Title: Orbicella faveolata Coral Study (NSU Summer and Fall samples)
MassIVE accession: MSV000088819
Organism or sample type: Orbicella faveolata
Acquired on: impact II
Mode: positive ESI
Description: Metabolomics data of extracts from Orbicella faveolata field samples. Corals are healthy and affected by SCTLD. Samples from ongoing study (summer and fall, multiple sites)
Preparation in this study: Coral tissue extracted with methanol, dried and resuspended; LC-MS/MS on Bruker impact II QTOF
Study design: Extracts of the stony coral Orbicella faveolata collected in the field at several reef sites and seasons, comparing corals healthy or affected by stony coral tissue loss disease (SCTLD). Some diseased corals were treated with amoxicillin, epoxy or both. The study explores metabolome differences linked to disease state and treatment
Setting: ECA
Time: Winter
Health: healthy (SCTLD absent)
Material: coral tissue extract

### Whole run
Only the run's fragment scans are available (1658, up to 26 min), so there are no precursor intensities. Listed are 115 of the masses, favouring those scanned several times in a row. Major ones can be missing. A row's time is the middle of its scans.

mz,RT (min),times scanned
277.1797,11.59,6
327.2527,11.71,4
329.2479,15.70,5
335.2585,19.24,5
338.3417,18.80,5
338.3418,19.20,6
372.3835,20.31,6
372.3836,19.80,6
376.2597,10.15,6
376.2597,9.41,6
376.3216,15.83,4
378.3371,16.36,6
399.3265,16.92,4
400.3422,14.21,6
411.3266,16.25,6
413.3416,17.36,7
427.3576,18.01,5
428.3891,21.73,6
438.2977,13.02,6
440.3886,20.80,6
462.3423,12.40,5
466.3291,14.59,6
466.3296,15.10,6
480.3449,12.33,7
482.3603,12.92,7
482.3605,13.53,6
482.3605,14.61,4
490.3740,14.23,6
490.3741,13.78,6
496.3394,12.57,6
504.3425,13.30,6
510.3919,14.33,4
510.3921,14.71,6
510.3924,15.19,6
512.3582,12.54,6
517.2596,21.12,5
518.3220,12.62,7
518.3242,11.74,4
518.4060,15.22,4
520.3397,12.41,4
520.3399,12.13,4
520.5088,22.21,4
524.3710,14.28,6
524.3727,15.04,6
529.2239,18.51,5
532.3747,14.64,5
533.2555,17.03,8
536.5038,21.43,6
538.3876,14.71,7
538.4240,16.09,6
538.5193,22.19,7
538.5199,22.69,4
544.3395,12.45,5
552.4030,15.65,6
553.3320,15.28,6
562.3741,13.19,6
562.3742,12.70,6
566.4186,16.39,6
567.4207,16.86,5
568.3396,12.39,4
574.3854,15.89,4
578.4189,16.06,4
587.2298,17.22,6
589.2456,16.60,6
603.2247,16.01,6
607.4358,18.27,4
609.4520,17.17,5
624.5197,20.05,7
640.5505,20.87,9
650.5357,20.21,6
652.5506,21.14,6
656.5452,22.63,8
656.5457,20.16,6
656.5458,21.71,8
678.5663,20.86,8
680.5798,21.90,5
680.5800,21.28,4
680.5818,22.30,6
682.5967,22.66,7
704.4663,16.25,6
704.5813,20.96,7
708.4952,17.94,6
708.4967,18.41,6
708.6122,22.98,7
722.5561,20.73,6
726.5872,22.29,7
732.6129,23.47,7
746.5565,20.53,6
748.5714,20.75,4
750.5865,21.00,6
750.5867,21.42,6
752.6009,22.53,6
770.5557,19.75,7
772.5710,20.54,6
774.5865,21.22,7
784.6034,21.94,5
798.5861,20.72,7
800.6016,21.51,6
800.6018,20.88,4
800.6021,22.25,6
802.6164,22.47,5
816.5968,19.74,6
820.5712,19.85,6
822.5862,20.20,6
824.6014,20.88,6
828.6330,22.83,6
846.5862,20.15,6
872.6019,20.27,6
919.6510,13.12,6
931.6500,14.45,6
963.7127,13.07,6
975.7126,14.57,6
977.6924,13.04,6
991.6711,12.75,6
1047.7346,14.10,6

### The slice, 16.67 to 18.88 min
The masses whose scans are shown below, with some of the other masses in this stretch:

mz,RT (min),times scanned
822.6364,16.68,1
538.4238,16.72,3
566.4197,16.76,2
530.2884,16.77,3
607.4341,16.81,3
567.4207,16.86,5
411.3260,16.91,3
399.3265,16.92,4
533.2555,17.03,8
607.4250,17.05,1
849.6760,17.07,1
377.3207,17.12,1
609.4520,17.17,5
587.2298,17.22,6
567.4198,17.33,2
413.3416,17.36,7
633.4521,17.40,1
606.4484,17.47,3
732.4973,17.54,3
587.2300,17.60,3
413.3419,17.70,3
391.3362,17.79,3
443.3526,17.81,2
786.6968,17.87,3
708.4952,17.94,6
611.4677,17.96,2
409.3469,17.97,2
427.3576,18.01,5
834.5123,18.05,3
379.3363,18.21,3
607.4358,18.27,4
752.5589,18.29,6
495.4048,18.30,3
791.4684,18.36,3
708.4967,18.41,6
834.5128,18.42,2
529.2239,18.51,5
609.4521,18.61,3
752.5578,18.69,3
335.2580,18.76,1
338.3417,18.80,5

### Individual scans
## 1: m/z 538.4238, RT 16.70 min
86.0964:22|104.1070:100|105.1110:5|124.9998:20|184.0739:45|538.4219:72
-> Likely formula C28H60NO6P ([M+H]+, ion C28H61NO6P+). Estimated probability 0.87. Class: Glycerophospholipids.

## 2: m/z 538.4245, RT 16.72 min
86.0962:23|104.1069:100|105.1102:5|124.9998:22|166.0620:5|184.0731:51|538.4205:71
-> Likely formula C28H60NO6P ([M+H]+, ion C28H61NO6P+). Estimated probability 0.87. Class: Glycerophospholipids.

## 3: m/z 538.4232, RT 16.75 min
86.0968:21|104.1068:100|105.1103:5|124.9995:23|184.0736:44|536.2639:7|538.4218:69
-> Likely formula C28H60NO6P ([M+H]+, ion C28H61NO6P+). Estimated probability 0.87. Class: Glycerophospholipids.

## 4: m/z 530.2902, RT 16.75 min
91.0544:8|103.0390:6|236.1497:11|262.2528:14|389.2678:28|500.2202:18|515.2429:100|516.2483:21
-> By mass alone: 103.0390 C4H7O3+, 91.0544 C7H7+. Formula: undetermined. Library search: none.

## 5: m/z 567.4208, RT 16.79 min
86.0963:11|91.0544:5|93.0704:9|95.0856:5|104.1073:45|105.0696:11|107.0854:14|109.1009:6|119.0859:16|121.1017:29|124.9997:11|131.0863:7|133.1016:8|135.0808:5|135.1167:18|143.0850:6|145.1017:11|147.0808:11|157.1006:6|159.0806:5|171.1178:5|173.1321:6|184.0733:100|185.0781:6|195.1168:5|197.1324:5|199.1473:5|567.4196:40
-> By mass alone: 135.1167 C10H15+, 121.1017 C9H13+, 119.0859 C9H11+, 107.0854 C8H11+, 104.1073 C5H14NO+. Possible markers: 104.1073 (choline). Formula: undetermined. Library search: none.

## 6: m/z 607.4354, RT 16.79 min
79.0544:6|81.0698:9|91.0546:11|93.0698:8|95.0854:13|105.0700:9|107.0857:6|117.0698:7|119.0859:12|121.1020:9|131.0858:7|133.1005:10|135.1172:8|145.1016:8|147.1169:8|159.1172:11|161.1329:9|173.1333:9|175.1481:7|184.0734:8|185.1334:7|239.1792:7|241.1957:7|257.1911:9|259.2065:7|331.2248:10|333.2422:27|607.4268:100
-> By mass alone: 159.1172 C12H15+, 133.1005 C10H13+, 119.0859 C9H11+, 95.0854 C7H11+, 91.0546 C7H7+. Possible markers: 91.0546 (benzyl or tropylium). Formula: undetermined. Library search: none.

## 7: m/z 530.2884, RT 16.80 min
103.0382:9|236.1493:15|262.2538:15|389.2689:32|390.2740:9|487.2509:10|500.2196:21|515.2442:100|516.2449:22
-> Mass differences fit C2H8NO4P to 389.2689. By mass alone: 103.0382 C4H7O3+. Formula: undetermined. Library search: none.

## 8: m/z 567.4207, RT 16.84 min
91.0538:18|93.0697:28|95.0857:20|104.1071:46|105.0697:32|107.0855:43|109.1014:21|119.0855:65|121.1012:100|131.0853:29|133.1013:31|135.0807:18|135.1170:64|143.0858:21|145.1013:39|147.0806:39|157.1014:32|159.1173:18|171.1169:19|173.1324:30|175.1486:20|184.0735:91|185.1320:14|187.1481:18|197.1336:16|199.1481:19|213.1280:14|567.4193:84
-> A weak lead: LPC 21:0, C29H60NO7P, [M+H]+. The selected precursor is its M+1 isotope peak. Estimated probability 0.65.

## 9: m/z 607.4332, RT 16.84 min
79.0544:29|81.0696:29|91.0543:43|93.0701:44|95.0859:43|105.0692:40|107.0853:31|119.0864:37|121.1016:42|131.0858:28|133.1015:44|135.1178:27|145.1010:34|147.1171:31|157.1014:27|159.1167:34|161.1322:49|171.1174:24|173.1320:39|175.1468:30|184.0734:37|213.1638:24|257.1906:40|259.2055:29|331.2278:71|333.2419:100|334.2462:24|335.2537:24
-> By mass alone: 161.1322 C12H17+, 133.1015 C10H13+, 95.0859 C7H11+, 93.0701 C7H9+, 91.0543 C7H7+. Possible markers: 91.0543 (benzyl or tropylium). Formula candidates: C39H59O5+ 0.13. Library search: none.

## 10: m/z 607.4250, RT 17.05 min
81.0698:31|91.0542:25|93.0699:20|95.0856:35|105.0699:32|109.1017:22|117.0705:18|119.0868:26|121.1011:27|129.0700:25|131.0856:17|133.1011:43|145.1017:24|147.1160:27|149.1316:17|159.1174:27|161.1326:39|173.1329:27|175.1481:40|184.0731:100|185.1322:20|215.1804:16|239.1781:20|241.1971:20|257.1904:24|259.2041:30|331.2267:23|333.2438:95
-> By mass alone: 161.1326 C12H17+, 133.1011 C10H13+, 105.0699 C8H9+, 95.0856 C7H11+, 81.0698 C6H9+. Formula: undetermined. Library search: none.

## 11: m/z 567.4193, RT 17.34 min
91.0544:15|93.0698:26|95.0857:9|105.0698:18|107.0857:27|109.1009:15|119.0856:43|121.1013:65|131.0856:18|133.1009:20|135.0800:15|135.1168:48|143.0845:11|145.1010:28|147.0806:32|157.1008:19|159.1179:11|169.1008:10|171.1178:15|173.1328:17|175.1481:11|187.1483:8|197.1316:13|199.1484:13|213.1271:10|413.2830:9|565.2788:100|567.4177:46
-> Best ion formula, uncertain: C40H55O2+. Estimated probability 0.70.
Ranked candidates for C40H54O2 [M+H]+:
- 21% Eschscholtzxanthin, CC(C=CC=CC(C)=CC=CC(C)=CC=C1C(C)=CC(O)CC1(C)C)=CC=CC(C)=CC=C1C(C)=CC(O)CC1(C)C
- 3% CC(C=CC=C(C)C=CC1C(C)=CC=CC1(C)C)=CC=CC=C(C)C=CC=C(C)C(=O)CC1=C(C)CC(O)CC1(C)C (in silico)
- 76% none of these

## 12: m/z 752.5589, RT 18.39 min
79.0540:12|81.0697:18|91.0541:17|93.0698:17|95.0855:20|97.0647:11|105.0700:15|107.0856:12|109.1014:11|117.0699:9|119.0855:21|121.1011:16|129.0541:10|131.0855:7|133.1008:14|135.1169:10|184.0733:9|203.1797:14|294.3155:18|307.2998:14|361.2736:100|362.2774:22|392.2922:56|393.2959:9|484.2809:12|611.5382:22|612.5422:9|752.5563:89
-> Fragments: 611.5382 C41H71O3+, 392.2922 C20H43NO4P+, 361.2736 C23H37O3+. The ion is C43H79NO7P+. Estimated probability 1.00. Class: Glycerophospholipids.

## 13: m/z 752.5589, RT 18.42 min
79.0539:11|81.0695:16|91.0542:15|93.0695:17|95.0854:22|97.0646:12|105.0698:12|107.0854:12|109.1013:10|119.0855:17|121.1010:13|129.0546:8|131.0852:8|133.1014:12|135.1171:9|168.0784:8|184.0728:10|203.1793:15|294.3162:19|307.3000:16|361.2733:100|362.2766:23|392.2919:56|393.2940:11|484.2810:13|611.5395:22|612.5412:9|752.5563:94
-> The ion is C43H79NO7P+. Estimated probability 1.00. Class: Glycerophospholipids.

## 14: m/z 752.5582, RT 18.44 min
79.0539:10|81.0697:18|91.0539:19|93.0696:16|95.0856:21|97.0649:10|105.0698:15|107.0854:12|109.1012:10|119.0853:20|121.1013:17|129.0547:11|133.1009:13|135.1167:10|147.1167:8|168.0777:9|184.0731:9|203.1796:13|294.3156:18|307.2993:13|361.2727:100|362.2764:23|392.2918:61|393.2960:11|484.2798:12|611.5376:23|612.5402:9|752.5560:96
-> Assigned product ions: 611.5376 C41H71O3+, 392.2918 C20H43NO4P+, 361.2727 C23H37O3+, 119.0853 C9H11+, 95.0856 C7H11+, 91.0539 C7H7+. The ion is C43H79NO7P+. Estimated probability 1.00. Class: Glycerophospholipids.

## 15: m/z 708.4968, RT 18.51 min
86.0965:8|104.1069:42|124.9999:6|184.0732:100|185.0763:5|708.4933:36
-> Fragments: 124.9999 C2H6O4P+, 104.1069 C5H14NO+, 86.0965 C5H12N+. ether phosphatidylcholine; PC O-32:6; C40H70NO7P; [M+H]+. Only the total of carbons and double bonds is known.

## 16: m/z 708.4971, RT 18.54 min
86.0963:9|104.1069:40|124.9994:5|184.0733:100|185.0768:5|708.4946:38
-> Level 3: PC O-32:6 | C40H70NO7P | [M+H]+. Sum composition; the individual chains are not resolved.

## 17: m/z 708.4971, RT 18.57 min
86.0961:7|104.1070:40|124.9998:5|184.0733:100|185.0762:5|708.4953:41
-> Lipid: PC O-32:6 (C40H70NO7P, [M+H]+). Only the total of carbons and double bonds is known.

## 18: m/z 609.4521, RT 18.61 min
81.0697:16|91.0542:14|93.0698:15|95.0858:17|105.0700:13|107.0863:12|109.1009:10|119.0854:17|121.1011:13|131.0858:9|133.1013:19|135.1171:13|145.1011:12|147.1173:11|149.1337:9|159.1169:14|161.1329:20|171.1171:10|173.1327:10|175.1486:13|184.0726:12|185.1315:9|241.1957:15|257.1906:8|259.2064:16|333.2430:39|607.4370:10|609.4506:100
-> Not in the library, but it fragments like DG 36:6 offset by -4.0313 = -H4. So [M+H]+ of C39H60O5. The formula is firmer than the structure.

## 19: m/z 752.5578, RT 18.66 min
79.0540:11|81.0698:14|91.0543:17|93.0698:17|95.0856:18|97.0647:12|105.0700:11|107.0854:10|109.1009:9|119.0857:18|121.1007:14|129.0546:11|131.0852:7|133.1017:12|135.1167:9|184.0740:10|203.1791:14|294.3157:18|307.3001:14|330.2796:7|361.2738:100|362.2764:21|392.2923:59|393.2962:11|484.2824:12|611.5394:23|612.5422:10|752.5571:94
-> Assigned product ions: 611.5394 C41H71O3+, 392.2923 C20H43NO4P+, 361.2738 C23H37O3+. The ion is C43H79NO7P+. Estimated probability 1.00. Class: Glycerophospholipids.

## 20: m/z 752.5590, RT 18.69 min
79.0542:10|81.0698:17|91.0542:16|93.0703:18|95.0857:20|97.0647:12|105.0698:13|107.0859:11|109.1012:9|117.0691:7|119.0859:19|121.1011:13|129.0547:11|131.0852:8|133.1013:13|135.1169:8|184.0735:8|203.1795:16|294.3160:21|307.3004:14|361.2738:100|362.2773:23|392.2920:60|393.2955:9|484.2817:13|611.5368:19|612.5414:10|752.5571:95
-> Peaks explained: 392.2920 C20H43NO4P+, 361.2738 C23H37O3+, 294.3160 C20H40N+. The ion is C43H79NO7P+. Estimated probability 1.00. Class: Glycerophospholipids.

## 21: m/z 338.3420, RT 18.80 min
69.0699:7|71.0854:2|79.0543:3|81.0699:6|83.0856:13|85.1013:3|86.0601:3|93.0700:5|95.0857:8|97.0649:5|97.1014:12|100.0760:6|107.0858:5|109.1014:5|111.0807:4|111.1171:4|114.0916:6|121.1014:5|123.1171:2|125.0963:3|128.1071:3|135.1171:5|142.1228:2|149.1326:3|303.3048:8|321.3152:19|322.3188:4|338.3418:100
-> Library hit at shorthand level: FA 22:1 amide | C22H43NO | [M+H]+. Compound class: fatty acid amide.

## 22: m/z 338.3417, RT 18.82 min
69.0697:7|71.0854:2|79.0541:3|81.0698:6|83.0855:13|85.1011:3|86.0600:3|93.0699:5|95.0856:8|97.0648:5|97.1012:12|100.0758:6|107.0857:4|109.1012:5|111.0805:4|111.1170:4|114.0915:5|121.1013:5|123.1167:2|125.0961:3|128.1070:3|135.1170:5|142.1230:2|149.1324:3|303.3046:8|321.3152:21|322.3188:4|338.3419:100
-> Fragment formulas: 321.3152 C22H41O+, 303.3046 C22H39+, 100.0758 C5H10NO+, 97.1012 C7H13+, 95.0856 C7H11+, 83.0855 C6H11+. C22H43NO, seen as [M+H]+: FA 22:1 amide. The chain is known only by its carbons and double bonds. Compound class: fatty acid amide.

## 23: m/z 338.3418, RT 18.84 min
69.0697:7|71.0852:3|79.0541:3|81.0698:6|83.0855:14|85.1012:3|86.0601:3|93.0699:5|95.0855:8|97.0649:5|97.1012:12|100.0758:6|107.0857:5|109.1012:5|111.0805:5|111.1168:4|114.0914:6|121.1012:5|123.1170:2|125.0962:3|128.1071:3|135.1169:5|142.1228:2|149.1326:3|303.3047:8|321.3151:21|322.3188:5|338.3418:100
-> [M+H]+ of FA 22:1 amide, C22H43NO; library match, given at the level the spectrum supports. The chain is known only by its carbons and double bonds. Class: fatty acid amide.

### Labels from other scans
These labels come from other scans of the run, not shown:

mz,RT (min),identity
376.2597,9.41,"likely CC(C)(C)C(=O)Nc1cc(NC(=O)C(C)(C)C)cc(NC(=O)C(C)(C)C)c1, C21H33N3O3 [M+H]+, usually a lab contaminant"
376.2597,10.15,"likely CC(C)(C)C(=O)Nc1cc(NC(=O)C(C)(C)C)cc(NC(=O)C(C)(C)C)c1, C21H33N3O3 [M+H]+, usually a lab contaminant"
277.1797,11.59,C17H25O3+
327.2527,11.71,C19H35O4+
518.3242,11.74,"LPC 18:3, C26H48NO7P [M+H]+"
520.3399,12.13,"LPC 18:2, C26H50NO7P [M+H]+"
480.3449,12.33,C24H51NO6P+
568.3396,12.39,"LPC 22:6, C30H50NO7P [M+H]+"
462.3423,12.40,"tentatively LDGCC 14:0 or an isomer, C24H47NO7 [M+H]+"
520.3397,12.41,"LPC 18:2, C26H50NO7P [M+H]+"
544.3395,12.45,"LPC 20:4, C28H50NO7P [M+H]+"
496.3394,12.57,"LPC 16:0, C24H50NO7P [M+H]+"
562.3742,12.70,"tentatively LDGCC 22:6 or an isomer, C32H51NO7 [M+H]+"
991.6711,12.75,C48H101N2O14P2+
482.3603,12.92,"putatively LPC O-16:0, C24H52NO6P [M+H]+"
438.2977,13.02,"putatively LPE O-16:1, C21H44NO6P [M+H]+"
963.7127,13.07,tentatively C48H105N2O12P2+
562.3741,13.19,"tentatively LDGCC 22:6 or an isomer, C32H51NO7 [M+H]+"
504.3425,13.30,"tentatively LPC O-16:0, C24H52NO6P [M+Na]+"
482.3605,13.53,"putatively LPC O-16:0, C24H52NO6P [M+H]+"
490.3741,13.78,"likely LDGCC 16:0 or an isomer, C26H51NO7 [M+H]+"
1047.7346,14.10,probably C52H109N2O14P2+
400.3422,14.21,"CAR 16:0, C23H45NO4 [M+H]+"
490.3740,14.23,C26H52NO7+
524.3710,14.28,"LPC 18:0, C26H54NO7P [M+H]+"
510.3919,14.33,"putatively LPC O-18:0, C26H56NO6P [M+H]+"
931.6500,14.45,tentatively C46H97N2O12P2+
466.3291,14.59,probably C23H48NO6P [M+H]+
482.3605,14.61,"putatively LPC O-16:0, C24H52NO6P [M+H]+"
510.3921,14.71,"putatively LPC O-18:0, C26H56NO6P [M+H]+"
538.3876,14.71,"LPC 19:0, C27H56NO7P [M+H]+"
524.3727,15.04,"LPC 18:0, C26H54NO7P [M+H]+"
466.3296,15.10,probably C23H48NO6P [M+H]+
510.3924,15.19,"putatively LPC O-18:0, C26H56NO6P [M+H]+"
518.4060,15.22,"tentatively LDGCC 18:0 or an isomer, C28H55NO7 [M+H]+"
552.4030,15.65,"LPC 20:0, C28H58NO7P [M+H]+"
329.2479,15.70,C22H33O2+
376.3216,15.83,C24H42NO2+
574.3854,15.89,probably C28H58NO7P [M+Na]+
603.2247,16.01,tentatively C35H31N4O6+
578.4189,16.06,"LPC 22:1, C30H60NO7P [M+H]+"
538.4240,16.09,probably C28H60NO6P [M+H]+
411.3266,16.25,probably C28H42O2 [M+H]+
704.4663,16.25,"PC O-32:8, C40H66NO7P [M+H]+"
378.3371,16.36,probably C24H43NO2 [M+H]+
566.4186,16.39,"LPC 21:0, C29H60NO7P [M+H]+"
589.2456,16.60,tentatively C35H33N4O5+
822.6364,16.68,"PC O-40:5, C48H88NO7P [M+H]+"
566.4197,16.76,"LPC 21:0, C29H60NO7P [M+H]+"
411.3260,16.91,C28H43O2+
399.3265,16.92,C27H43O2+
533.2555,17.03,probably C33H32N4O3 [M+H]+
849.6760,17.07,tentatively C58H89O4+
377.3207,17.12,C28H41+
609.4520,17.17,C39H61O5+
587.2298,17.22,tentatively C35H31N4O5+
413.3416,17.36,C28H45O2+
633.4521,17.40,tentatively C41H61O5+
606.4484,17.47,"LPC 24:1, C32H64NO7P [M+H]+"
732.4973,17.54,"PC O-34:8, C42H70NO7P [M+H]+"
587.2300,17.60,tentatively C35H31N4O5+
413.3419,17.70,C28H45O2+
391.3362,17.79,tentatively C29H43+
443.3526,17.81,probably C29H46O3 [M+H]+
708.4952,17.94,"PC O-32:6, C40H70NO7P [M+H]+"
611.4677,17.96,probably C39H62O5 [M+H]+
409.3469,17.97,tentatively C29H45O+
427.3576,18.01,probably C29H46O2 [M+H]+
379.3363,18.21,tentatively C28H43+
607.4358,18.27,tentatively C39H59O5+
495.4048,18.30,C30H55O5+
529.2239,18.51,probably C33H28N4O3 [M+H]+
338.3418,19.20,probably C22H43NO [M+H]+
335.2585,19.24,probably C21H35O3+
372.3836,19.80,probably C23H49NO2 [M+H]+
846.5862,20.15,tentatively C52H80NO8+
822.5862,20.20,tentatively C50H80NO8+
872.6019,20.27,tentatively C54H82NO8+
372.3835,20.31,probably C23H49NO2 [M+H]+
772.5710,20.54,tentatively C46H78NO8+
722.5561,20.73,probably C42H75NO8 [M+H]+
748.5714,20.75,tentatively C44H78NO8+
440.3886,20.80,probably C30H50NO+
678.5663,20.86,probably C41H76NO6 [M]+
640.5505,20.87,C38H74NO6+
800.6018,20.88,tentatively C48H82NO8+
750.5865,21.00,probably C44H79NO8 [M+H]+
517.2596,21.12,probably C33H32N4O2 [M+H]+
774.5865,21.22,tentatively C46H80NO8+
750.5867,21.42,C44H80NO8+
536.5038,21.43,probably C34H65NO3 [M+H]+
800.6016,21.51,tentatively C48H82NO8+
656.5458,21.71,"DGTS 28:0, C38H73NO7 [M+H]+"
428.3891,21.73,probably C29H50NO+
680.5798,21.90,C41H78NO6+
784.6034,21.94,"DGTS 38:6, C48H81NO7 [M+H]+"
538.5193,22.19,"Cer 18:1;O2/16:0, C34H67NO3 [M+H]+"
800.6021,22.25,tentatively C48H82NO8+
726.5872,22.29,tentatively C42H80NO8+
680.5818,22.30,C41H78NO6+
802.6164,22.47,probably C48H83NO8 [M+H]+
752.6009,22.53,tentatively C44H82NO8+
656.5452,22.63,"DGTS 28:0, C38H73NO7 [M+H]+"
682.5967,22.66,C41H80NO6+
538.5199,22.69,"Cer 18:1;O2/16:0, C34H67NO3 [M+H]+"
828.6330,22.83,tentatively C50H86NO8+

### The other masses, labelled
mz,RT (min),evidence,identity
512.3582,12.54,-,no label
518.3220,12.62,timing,probably [M+Na]+ of the molecule that gives 496.3394 (LPC 16:0)
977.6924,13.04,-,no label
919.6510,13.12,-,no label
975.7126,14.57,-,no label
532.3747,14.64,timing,probably [M+Na]+ of the molecule that gives 510.3921 (putatively LPC O-18:0)
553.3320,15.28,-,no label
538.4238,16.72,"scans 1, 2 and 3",probably C28H60NO6P [M+H]+
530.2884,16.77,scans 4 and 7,no label
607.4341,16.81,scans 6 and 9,no label
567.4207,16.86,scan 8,perhaps an isotope peak of C29H61NO7P+
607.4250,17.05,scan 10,no label
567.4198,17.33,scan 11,tentatively C40H55O2+
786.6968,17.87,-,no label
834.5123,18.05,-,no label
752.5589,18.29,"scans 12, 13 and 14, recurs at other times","C43H79NO7P+ (perhaps background, or a peak's tail)"
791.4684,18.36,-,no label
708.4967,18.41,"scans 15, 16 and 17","PC O-32:6, C40H70NO7P [M+H]+"
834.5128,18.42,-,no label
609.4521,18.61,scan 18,probably C39H60O5 [M+H]+
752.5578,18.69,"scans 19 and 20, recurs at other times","C43H79NO7P+ (perhaps background, or a peak's tail)"
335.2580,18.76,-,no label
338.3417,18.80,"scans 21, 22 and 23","putatively FA 22:1 amide, C22H43NO [M+H]+, usually a lab contaminant"
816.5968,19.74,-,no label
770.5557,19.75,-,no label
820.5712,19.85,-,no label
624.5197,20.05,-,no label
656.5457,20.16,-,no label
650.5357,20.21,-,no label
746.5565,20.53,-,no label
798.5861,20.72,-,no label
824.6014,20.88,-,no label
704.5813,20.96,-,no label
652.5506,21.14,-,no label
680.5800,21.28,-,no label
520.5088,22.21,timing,probably [M+H-H2O]+ of the molecule that gives 538.5193 (Cer 18:1;O2/16:0)
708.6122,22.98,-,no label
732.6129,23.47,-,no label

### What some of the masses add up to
- At 12.57 min, 2 masses probably come from one molecule, LPC 16:0 (C24H50NO7P): 496.3394 [M+H]+ and 518.3220 [M+Na]+.
- At 14.71 min, 2 masses probably come from one molecule, putatively LPC O-18:0 (C26H56NO6P): 510.3921 [M+H]+ and 532.3747 [M+Na]+.
- At 22.19 min, 2 masses probably come from one molecule, Cer 18:1;O2/16:0 (C34H67NO3): 538.5193 [M+H]+ and 520.5088 [M+H-H2O]+.